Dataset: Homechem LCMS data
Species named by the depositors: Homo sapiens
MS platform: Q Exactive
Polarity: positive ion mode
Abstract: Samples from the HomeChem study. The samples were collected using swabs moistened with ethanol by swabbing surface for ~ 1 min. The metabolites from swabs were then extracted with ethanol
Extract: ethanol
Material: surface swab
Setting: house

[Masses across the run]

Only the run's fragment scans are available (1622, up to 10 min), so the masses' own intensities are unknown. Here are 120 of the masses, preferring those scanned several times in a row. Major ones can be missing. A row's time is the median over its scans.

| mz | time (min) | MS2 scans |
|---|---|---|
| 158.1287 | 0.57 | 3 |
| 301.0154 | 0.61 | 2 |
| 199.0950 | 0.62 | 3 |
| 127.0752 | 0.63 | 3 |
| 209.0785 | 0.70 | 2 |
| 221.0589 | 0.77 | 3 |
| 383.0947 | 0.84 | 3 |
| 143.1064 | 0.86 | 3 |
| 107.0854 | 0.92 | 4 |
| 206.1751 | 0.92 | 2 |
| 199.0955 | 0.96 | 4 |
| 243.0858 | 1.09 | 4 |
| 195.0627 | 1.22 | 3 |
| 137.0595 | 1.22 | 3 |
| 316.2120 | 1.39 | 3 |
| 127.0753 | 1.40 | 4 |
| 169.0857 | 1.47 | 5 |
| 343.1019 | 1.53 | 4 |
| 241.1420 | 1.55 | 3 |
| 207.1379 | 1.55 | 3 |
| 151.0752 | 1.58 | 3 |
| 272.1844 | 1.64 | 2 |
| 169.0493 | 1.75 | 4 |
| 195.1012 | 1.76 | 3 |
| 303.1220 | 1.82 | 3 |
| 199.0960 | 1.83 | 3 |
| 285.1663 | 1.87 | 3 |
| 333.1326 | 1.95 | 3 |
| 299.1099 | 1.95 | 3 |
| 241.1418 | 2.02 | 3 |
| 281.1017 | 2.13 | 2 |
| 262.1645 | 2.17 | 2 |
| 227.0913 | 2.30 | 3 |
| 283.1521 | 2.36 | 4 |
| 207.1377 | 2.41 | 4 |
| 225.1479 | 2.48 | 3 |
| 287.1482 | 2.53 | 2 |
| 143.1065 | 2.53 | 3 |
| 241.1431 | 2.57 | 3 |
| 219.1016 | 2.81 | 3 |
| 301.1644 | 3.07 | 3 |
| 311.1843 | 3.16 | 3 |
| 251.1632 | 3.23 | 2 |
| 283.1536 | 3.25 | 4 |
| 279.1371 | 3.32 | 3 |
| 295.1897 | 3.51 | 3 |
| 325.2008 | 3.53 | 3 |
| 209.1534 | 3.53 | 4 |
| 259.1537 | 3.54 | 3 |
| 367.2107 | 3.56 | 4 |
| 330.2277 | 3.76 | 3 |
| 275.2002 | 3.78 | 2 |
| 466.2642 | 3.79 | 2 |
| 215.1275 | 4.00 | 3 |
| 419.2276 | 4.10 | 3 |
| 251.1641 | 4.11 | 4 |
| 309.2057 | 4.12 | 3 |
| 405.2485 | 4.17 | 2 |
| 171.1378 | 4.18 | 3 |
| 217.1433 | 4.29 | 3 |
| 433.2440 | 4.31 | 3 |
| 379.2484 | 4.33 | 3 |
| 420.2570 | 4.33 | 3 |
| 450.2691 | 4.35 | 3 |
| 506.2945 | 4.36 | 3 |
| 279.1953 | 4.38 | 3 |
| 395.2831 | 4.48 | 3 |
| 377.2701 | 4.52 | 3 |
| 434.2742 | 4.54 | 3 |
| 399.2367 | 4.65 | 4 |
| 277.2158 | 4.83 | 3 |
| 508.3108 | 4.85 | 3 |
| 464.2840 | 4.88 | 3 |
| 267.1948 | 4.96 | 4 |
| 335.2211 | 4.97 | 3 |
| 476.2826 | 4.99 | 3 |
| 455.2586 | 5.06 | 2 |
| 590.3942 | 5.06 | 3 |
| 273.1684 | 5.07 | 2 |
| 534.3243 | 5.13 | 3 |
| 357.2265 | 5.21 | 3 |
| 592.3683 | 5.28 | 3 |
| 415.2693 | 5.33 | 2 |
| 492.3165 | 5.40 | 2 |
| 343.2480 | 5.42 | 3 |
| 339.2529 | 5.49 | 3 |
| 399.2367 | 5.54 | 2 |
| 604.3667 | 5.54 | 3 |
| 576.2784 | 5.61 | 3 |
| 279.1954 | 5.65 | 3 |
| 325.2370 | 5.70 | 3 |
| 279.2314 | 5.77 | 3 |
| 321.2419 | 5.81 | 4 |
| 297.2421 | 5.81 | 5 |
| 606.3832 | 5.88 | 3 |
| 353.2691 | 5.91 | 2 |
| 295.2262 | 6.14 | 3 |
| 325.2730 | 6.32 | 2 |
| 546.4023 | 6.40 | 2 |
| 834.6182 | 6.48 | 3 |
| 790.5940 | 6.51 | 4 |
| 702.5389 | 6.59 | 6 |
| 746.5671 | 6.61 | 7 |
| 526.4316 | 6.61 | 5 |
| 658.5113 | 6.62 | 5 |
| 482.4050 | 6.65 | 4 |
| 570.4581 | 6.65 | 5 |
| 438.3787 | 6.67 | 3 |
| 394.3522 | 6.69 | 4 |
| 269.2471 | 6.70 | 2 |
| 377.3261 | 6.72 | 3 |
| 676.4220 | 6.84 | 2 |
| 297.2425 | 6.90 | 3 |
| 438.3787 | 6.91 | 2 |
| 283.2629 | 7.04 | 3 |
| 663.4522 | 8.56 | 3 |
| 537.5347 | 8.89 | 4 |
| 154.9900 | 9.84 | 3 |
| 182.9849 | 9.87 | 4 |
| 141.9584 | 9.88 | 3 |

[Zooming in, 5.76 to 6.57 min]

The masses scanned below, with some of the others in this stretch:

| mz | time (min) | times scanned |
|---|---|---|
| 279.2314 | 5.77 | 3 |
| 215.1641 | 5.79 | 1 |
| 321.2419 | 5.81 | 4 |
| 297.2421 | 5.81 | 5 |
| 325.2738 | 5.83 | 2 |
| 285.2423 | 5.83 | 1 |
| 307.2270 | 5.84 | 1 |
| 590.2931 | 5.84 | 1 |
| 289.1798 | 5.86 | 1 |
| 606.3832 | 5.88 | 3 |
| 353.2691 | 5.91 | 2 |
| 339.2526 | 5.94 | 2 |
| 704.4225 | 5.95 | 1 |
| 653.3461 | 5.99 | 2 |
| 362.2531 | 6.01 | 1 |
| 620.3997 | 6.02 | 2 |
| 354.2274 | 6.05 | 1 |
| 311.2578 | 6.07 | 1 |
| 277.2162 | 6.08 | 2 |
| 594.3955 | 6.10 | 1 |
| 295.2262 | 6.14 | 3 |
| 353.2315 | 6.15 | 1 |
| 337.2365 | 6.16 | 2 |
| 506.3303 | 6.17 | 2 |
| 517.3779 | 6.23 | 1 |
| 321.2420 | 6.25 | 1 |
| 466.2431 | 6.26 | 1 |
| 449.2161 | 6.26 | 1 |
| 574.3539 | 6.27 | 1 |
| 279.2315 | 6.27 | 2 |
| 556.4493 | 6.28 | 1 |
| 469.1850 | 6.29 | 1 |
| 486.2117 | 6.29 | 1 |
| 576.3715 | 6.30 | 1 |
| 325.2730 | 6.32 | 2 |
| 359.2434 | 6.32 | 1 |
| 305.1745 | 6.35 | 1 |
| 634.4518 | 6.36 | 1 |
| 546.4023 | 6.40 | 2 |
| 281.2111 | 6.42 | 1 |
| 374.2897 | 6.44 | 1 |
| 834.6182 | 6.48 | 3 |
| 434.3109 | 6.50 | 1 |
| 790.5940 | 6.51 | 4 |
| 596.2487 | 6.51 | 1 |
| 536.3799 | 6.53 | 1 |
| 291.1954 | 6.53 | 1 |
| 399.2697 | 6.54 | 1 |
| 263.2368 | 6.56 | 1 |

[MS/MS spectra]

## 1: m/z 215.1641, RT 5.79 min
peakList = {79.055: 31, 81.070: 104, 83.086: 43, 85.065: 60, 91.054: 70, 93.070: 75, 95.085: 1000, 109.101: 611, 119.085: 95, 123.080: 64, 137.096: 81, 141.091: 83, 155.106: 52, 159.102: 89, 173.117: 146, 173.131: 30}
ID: C12H23O3+; most likely C12H22O3 as [M+H]+. No structure assigned. Confidence 0.94.
Peak formulas, by exact mass: 81.070 = C6H9+; 83.086 = C6H11+; 85.065 = C5H9O+; 91.054 = C7H7+; 93.070 = C7H9+; 95.085 = C7H11+; 109.101 = C8H13+; 119.085 = C9H11+; 137.096 = C9H13O+; 141.091 = C8H13O2+ (loss of C4H10O); 155.106 = C9H15O2+ (loss of C3H8O); 159.102 = C8H15O3+ (loss of C4H8); 173.117 = C9H17O3+ (loss of C3H6)
Chance of each structure for C12H22O3 [M+H]+: propyl 9-oxononanoate, CCCOC(=O)CCCCCCCC=O (8%); propyl 8-oxononanoate, CCCOC(=O)CCCCCCC(C)=O (5%); something else (87%)

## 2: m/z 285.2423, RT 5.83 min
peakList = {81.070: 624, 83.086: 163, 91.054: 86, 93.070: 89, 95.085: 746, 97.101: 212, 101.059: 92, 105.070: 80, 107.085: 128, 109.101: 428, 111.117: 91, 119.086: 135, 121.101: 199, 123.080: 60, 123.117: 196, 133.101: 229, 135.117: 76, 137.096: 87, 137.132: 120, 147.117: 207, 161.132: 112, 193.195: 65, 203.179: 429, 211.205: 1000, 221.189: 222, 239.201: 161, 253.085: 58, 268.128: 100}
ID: C17H33O3+; most likely C17H32O3 as [M+H]+. No structure assigned. Confidence 0.75.
Peak formulas, by exact mass: 81.070 = C6H9+; 83.086 = C6H11+; 91.054 = C7H7+; 93.070 = C7H9+; 95.085 = C7H11+; 97.101 = C7H13+; 101.059 = C5H9O2+; 105.070 = C8H9+; 107.085 = C8H11+; 109.101 = C8H13+; 111.117 = C8H15+; 119.086 = C9H11+; 123.117 = C9H15+; 133.101 = C10H13+; 135.117 = C10H15+; 137.096 = C9H13O+; 137.132 = C10H17+; 147.117 = C11H15+; 193.195 = C14H25+ (loss of C3H8O3); 203.179 = C15H23+; 211.205 = C14H27O+ (loss of C3H6O2); 221.189 = C15H25O+; 239.201 = C15H27O2+ (loss of C2H6O)

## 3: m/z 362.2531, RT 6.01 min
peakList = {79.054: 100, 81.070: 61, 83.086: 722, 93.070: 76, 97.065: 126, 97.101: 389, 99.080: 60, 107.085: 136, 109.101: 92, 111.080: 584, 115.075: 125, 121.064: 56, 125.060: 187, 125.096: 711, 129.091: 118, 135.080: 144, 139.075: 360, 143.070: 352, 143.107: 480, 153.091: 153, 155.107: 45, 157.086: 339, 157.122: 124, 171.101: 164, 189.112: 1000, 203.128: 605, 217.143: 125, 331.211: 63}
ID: C18H36NO6+; most likely C18H32O6 as [M+NH4]+. No structure assigned. Confidence 0.74. Likely class: Fatty Acyls.
Peak formulas, by exact mass: 79.054 = C6H7+; 81.070 = C6H9+; 83.086 = C6H11+; 93.070 = C7H9+; 97.065 = C6H9O+; 97.101 = C7H13+; 99.080 = C6H11O+; 107.085 = C8H11+; 109.101 = C8H13+; 111.080 = C7H11O+; 115.075 = C6H11O2+; 121.064 = C8H9O+; 125.060 = C7H9O2+; 129.091 = C7H13O2+; 139.075 = C8H11O2+; 143.070 = C7H11O3+; 143.107 = C8H15O2+; 153.091 = C9H13O2+; 155.107 = C9H15O2+; 157.086 = C8H13O3+; 157.122 = C9H17O2+; 171.101 = C9H15O3+; 189.112 = C9H17O4+; 203.128 = C10H19O4+; 217.143 = C11H21O4+; 331.211 = C17H31O6+ (loss of CH5N)

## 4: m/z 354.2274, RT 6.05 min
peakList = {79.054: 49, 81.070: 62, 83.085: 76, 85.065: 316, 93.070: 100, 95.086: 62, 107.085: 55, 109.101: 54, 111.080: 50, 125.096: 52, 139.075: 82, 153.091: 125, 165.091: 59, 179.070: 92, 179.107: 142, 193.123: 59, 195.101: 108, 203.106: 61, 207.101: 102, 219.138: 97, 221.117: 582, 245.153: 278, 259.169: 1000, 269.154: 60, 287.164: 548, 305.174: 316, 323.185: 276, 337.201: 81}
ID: C19H32NO5+; most likely C19H28O5 as [M+NH4]+. No structure assigned. Confidence 0.94.
Peak formulas, by exact mass: 79.054 = C6H7+; 81.070 = C6H9+; 83.085 = C6H11+; 85.065 = C5H9O+; 93.070 = C7H9+; 95.086 = C7H11+; 107.085 = C8H11+; 109.101 = C8H13+; 111.080 = C7H11O+; 139.075 = C8H11O2+; 153.091 = C9H13O2+; 165.091 = C10H13O2+; 179.070 = C10H11O3+; 179.107 = C11H15O2+; 195.101 = C11H15O3+; 207.101 = C12H15O3+; 219.138 = C14H19O2+; 221.117 = C13H17O3+; 245.153 = C16H21O2+; 259.169 = C17H23O2+; 269.154 = C18H21O2+; 287.164 = C18H23O3+; 305.174 = C18H25O4+; 323.185 = C18H27O5+ (loss of CH5N); 337.201 = C19H29O5+ (loss of NH3)

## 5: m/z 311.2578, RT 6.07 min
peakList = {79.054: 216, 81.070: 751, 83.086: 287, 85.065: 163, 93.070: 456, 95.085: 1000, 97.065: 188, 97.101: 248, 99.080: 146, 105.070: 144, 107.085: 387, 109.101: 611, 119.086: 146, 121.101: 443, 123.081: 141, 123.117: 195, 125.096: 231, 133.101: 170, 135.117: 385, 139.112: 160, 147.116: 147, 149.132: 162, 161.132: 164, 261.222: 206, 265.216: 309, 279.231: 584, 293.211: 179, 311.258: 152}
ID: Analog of FA 20:2; mass difference +1.9793, +O -CH2. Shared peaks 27, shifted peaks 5. Formula C19H34O3, [M+H]+. The link is tentative.
Peak formulas, by exact mass: 79.054 = C6H7+; 81.070 = C6H9+; 83.086 = C6H11+; 85.065 = C5H9O+; 93.070 = C7H9+; 95.085 = C7H11+; 97.065 = C6H9O+; 97.101 = C7H13+; 99.080 = C6H11O+; 105.070 = C8H9+; 107.085 = C8H11+; 109.101 = C8H13+; 119.086 = C9H11+; 123.117 = C9H15+; 133.101 = C10H13+; 135.117 = C10H15+; 139.112 = C9H15O+; 147.116 = C11H15+; 149.132 = C11H17+; 161.132 = C12H17+; 311.258 = C19H35O3+ precursor

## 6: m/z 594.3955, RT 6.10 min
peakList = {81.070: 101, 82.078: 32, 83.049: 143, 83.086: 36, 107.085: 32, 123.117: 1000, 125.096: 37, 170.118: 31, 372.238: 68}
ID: Small ions: 123.117 C9H15+, 83.049 C5H7O+, 81.070 C6H9+. Ranked ion formulas (unconfirmed): C31H57NNaO8+, score 0.16.

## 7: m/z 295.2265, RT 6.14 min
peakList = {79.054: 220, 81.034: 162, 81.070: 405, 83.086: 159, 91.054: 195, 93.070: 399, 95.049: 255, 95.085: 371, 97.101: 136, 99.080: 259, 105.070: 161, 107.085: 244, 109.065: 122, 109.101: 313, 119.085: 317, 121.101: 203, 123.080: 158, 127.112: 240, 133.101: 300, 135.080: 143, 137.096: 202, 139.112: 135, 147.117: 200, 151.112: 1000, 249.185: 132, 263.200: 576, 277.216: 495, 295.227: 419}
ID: C18H31O3+; most likely C18H30O3 as [M+H]+. No structure assigned. Confidence 0.87.
Peak formulas, by exact mass: 79.054 = C6H7+; 81.034 = C5H5O+; 81.070 = C6H9+; 83.086 = C6H11+; 91.054 = C7H7+; 93.070 = C7H9+; 95.049 = C6H7O+; 95.085 = C7H11+; 97.101 = C7H13+; 99.080 = C6H11O+; 105.070 = C8H9+; 107.085 = C8H11+; 109.065 = C7H9O+; 109.101 = C8H13+; 119.085 = C9H11+; 127.112 = C8H15O+; 133.101 = C10H13+; 137.096 = C9H13O+; 139.112 = C9H15O+; 147.117 = C11H15+; 151.112 = C10H15O+; 249.185 = C16H25O2+ (loss of C2H6O); 263.200 = C17H27O2+ (loss of CH4O); 277.216 = C18H29O2+ (loss of H2O); 295.227 = C18H31O3+ precursor

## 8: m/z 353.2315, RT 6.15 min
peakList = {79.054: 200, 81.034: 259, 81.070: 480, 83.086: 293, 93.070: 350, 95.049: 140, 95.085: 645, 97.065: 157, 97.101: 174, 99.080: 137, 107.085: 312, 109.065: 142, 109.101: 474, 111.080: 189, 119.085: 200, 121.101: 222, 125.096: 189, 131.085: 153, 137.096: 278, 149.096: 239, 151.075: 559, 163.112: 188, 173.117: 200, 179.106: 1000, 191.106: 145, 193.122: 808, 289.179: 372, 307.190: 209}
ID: The ion is C20H33O5+. Confidence 1.00.
Peak formulas, by exact mass: 79.054 = C6H7+; 81.034 = C5H5O+; 81.070 = C6H9+; 83.086 = C6H11+; 93.070 = C7H9+; 95.049 = C6H7O+; 95.085 = C7H11+; 97.065 = C6H9O+; 97.101 = C7H13+; 99.080 = C6H11O+; 107.085 = C8H11+; 109.065 = C7H9O+; 109.101 = C8H13+; 111.080 = C7H11O+; 119.085 = C9H11+; 131.085 = C10H11+; 137.096 = C9H13O+; 149.096 = C10H13O+; 151.075 = C9H11O2+; 163.112 = C11H15O+; 173.117 = C9H17O3+; 179.106 = C11H15O2+; 191.106 = C12H15O2+; 193.122 = C12H17O2+; 289.179 = C18H25O3+; 307.190 = C18H27O4+ (loss of C2H6O)

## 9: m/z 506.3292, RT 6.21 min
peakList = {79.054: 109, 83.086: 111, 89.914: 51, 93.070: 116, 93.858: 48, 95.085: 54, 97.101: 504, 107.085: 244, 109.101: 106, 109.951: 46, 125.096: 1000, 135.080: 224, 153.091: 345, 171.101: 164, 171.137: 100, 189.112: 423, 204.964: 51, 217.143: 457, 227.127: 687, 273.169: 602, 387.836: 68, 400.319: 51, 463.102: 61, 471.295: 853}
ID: C25H48NO9+; most likely C25H44O9 as [M+NH4]+. No structure assigned. Confidence 0.99. Likely class: Glycerolipids.
Peak formulas, by exact mass: 79.054 = C6H7+; 83.086 = C6H11+; 93.070 = C7H9+; 95.085 = C7H11+; 97.101 = C7H13+; 107.085 = C8H11+; 109.101 = C8H13+; 153.091 = C9H13O2+; 171.101 = C9H15O3+; 171.137 = C10H19O2+; 189.112 = C9H17O4+; 217.143 = C11H21O4+; 227.127 = C12H19O4+; 273.169 = C14H25O5+; 471.295 = C25H43O8+ (loss of H2O + NH3)

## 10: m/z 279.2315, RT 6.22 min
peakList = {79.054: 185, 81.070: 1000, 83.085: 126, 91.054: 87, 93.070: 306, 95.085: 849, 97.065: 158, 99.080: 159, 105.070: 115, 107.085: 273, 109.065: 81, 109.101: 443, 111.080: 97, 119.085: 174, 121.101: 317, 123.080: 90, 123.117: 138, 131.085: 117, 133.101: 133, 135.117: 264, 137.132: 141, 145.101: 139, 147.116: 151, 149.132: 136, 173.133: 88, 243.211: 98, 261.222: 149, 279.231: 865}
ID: The ion is C18H31O2+. Confidence 1.00. Likely class: Fatty Acyls.
Peak formulas, by exact mass: 79.054 = C6H7+; 81.070 = C6H9+; 83.085 = C6H11+; 91.054 = C7H7+; 93.070 = C7H9+; 95.085 = C7H11+; 97.065 = C6H9O+; 99.080 = C6H11O+; 105.070 = C8H9+; 107.085 = C8H11+; 109.065 = C7H9O+; 109.101 = C8H13+; 111.080 = C7H11O+; 119.085 = C9H11+; 123.117 = C9H15+; 131.085 = C10H11+; 133.101 = C10H13+; 135.117 = C10H15+; 137.132 = C10H17+; 145.101 = C11H13+; 147.116 = C11H15+; 149.132 = C11H17+; 243.211 = C18H27+ (loss of 2 H2O); 261.222 = C18H29O+ (loss of H2O); 279.231 = C18H31O2+ precursor

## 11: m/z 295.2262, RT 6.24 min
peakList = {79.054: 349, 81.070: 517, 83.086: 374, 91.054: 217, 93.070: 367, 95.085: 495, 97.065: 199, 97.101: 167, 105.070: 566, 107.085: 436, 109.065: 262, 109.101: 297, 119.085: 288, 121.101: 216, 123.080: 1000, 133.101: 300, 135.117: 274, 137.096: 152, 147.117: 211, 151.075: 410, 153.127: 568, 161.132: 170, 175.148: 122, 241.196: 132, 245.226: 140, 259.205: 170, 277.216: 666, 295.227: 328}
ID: The ion is C18H31O3+. Confidence 1.00.
Peak formulas, by exact mass: 79.054 = C6H7+; 81.070 = C6H9+; 83.086 = C6H11+; 91.054 = C7H7+; 93.070 = C7H9+; 95.085 = C7H11+; 97.065 = C6H9O+; 97.101 = C7H13+; 105.070 = C8H9+; 107.085 = C8H11+; 109.065 = C7H9O+; 109.101 = C8H13+; 119.085 = C9H11+; 133.101 = C10H13+; 135.117 = C10H15+; 137.096 = C9H13O+; 147.117 = C11H15+; 151.075 = C9H11O2+; 153.127 = C10H17O+; 161.132 = C12H17+; 175.148 = C13H19+; 241.196 = C18H25+ (loss of 3 H2O); 259.205 = C18H27O+ (loss of 2 H2O); 277.216 = C18H29O2+ (loss of H2O); 295.227 = C18H31O3+ precursor

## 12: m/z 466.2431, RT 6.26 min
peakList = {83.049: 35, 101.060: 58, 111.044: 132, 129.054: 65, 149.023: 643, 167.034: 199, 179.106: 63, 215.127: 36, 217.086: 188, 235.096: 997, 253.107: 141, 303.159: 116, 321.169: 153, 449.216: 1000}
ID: C24H36NO8+; most likely C24H32O8 as [M+NH4]+. No structure assigned. Confidence 0.99.
Peak formulas, by exact mass: 101.060 = C5H9O2+; 111.044 = C6H7O2+; 129.054 = C6H9O3+; 149.023 = C8H5O3+; 167.034 = C8H7O4+; 179.106 = C11H15O2+; 217.086 = C13H13O3+; 235.096 = C13H15O4+; 253.107 = C13H17O5+; 303.159 = C18H23O4+; 321.169 = C18H25O5+; 449.216 = C24H33O8+ (loss of NH3)

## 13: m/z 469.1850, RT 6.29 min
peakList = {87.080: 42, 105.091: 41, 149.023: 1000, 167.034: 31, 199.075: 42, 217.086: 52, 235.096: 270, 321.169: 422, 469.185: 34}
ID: Ion formula probably C26H29O8+. Confidence 0.66.
Peak formulas, by exact mass: 87.080 = C5H11O+; 105.091 = C5H13O2+; 149.023 = C8H5O3+; 199.075 = C13H11O2+; 217.086 = C13H13O3+; 235.096 = C13H15O4+; 321.169 = C18H25O5+; 469.185 = C26H29O8+ precursor

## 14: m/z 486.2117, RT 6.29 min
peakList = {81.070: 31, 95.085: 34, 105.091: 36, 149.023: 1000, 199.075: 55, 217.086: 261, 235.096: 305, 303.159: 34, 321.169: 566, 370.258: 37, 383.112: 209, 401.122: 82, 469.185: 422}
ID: C26H32NO8+; most likely C26H28O8 as [M+NH4]+. No structure assigned. Confidence 0.99.
Peak formulas, by exact mass: 149.023 = C8H5O3+; 199.075 = C13H11O2+; 217.086 = C13H13O3+; 235.096 = C13H15O4+; 321.169 = C18H25O5+; 383.112 = C21H19O7+; 401.122 = C21H21O8+ (loss of C5H11N); 469.185 = C26H29O8+ (loss of NH3)
Chance of each structure for C26H28O8 [M+NH4]+: CC1(C)COC(=O)c2ccccc2C(=O)OCC(C)(C)COC(=O)c2ccccc2C(=O)OC1 (27%); CC1(C)COC(=O)c2ccc(cc2)C(=O)OCC(C)(C)COC(=O)c2ccc(cc2)C(=O)OC1 (9%); CC1(C)COC(=O)c2cccc(c2)C(=O)OCC(C)(C)COC(=O)c2cccc(c2)C(=O)OC1 (8%); O=C1OCCCCCOC(=O)c2ccc(cc2)C(=O)OCCCCCOC(=O)c2ccc1cc2 (7%); something else (49%)

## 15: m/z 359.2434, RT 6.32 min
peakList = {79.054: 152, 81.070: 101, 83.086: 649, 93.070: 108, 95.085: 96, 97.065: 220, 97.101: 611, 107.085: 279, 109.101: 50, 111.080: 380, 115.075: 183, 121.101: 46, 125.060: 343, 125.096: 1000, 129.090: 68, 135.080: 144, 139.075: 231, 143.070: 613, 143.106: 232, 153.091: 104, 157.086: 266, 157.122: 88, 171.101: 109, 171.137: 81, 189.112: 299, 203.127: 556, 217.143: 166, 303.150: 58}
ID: C19H35O6+; most likely C19H34O6 as [M+H]+. No structure assigned. Confidence 0.77.
Peak formulas, by exact mass: 79.054 = C6H7+; 81.070 = C6H9+; 83.086 = C6H11+; 93.070 = C7H9+; 95.085 = C7H11+; 97.065 = C6H9O+; 97.101 = C7H13+; 107.085 = C8H11+; 109.101 = C8H13+; 111.080 = C7H11O+; 115.075 = C6H11O2+; 125.060 = C7H9O2+; 129.090 = C7H13O2+; 139.075 = C8H11O2+; 143.070 = C7H11O3+; 143.106 = C8H15O2+; 153.091 = C9H13O2+; 157.086 = C8H13O3+; 157.122 = C9H17O2+; 171.101 = C9H15O3+; 171.137 = C10H19O2+; 189.112 = C9H17O4+; 203.127 = C10H19O4+; 217.143 = C11H21O4+

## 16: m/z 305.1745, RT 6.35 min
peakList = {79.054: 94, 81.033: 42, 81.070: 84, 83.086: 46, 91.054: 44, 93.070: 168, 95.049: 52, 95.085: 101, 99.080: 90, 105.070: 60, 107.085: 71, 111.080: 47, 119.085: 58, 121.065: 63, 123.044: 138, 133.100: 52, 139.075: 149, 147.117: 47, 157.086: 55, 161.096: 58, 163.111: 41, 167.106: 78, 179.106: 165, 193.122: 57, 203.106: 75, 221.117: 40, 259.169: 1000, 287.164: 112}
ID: The ion is C18H25O4+. Confidence 0.97.
Peak formulas, by exact mass: 79.054 = C6H7+; 81.033 = C5H5O+; 81.070 = C6H9+; 83.086 = C6H11+; 91.054 = C7H7+; 93.070 = C7H9+; 95.049 = C6H7O+; 95.085 = C7H11+; 99.080 = C6H11O+; 105.070 = C8H9+; 107.085 = C8H11+; 111.080 = C7H11O+; 119.085 = C9H11+; 121.065 = C8H9O+; 123.044 = C7H7O2+; 133.100 = C10H13+; 139.075 = C8H11O2+; 147.117 = C11H15+; 157.086 = C8H13O3+; 161.096 = C11H13O+; 163.111 = C11H15O+; 167.106 = C10H15O2+; 179.106 = C11H15O2+; 193.122 = C12H17O2+; 203.106 = C13H15O2+; 259.169 = C17H23O2+ (loss of CH2O2); 287.164 = C18H23O3+ (loss of H2O)

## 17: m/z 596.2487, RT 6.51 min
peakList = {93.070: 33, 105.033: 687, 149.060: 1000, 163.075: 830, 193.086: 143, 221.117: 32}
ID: C32H38NO10+; most likely C32H34O10 as [M+NH4]+. No structure assigned. Confidence 0.89.
Peak formulas, by exact mass: 105.033 = C7H5O+; 149.060 = C9H9O2+; 163.075 = C10H11O2+; 193.086 = C11H13O3+

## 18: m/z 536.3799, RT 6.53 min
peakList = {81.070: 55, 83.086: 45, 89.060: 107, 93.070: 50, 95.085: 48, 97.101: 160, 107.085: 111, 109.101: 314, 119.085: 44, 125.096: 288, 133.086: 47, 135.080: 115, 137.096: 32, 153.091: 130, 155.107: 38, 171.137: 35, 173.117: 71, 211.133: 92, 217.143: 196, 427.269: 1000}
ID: Small ions: 173.117 C9H17O3+, 109.101 C8H13+, 107.085 C8H11+, 97.101 C7H13+, 89.060 C4H9O2+, 81.070 C6H9+. Ranked ion formulas (unconfirmed): C27H54NO9+, score 0.23.

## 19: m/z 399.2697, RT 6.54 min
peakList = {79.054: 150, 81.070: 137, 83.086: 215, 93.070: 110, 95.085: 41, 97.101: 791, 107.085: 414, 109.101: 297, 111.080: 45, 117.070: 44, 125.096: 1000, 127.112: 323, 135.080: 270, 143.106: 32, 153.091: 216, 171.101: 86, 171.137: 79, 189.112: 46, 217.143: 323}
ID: Small ions: 171.101 C9H15O3+, 127.112 C8H15O+, 109.101 C8H13+, 107.085 C8H11+, 97.101 C7H13+, 93.070 C7H9+, 83.086 C6H11+, 81.070 C6H9+, 79.054 C6H7+.

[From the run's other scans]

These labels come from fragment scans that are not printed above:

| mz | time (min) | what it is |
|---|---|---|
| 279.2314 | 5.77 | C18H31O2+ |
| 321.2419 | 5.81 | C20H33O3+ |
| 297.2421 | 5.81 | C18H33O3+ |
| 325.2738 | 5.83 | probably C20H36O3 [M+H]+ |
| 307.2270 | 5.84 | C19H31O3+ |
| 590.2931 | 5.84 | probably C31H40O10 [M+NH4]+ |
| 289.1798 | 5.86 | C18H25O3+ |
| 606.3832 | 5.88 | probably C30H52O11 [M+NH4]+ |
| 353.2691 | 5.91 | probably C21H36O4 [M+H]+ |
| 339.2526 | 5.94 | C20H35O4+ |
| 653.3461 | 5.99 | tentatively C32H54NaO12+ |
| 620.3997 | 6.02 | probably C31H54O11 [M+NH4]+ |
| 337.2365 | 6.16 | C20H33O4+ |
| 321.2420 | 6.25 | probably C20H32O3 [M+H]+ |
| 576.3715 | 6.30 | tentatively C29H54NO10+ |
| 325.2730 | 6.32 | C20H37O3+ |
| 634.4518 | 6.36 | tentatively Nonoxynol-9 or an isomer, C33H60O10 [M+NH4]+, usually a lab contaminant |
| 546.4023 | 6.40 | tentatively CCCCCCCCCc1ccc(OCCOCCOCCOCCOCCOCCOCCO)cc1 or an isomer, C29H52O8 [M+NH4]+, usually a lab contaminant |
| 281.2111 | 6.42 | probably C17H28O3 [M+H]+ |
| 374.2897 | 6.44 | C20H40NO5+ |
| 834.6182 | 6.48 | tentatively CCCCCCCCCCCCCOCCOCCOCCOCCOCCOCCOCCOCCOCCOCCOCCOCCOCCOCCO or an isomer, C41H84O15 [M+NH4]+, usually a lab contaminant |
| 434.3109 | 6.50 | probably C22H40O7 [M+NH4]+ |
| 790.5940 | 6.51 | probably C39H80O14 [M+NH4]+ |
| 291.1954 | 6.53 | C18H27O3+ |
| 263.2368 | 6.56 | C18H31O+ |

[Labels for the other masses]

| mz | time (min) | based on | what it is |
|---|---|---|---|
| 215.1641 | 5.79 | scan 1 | probably C12H22O3 [M+H]+ |
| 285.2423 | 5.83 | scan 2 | probably C17H32O3 [M+H]+ |
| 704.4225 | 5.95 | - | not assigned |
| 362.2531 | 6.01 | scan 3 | probably C18H32O6 [M+NH4]+ |
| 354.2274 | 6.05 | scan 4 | probably C19H28O5 [M+NH4]+ |
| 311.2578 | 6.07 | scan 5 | probably C19H34O3 [M+H]+ |
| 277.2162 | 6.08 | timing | probably [M+H-H2O]+ of the molecule that gives 295.2262 (C18H30O3) |
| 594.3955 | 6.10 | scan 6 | not assigned |
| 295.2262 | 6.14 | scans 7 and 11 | probably C18H30O3 [M+H]+ |
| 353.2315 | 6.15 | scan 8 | C20H33O5+ |
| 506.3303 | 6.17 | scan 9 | probably C25H44O9 [M+NH4]+ |
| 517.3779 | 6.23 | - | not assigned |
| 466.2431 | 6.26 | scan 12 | probably C24H32O8 [M+NH4]+ |
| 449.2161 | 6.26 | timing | probably [M+H]+ of the molecule that gives 466.2431 (C24H32O8) |
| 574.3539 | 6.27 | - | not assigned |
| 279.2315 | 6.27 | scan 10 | C18H31O2+ |
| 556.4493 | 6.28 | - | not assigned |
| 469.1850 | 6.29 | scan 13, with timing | probably [M+H]+ of the molecule that gives 486.2117 (C26H28O8) |
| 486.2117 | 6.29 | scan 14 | probably C26H28O8 [M+NH4]+ |
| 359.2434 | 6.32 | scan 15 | probably C19H34O6 [M+H]+ |
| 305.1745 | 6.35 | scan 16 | C18H25O4+ |
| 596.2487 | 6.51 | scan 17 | probably C32H34O10 [M+NH4]+ |
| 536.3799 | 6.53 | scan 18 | not assigned |
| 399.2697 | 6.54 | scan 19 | not assigned |

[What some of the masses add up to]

- At 6.14 min, 2 masses probably come from one molecule, C18H30O3: 295.2262 [M+H]+ and 277.2162 [M+H-H2O]+.
- At 6.26 min, 2 masses probably come from one molecule, C24H32O8: 466.2431 [M+NH4]+ and 449.2161 [M+H]+.
- At 6.29 min, 2 masses probably come from one molecule, C26H28O8: 486.2117 [M+NH4]+ and 469.1850 [M+H]+.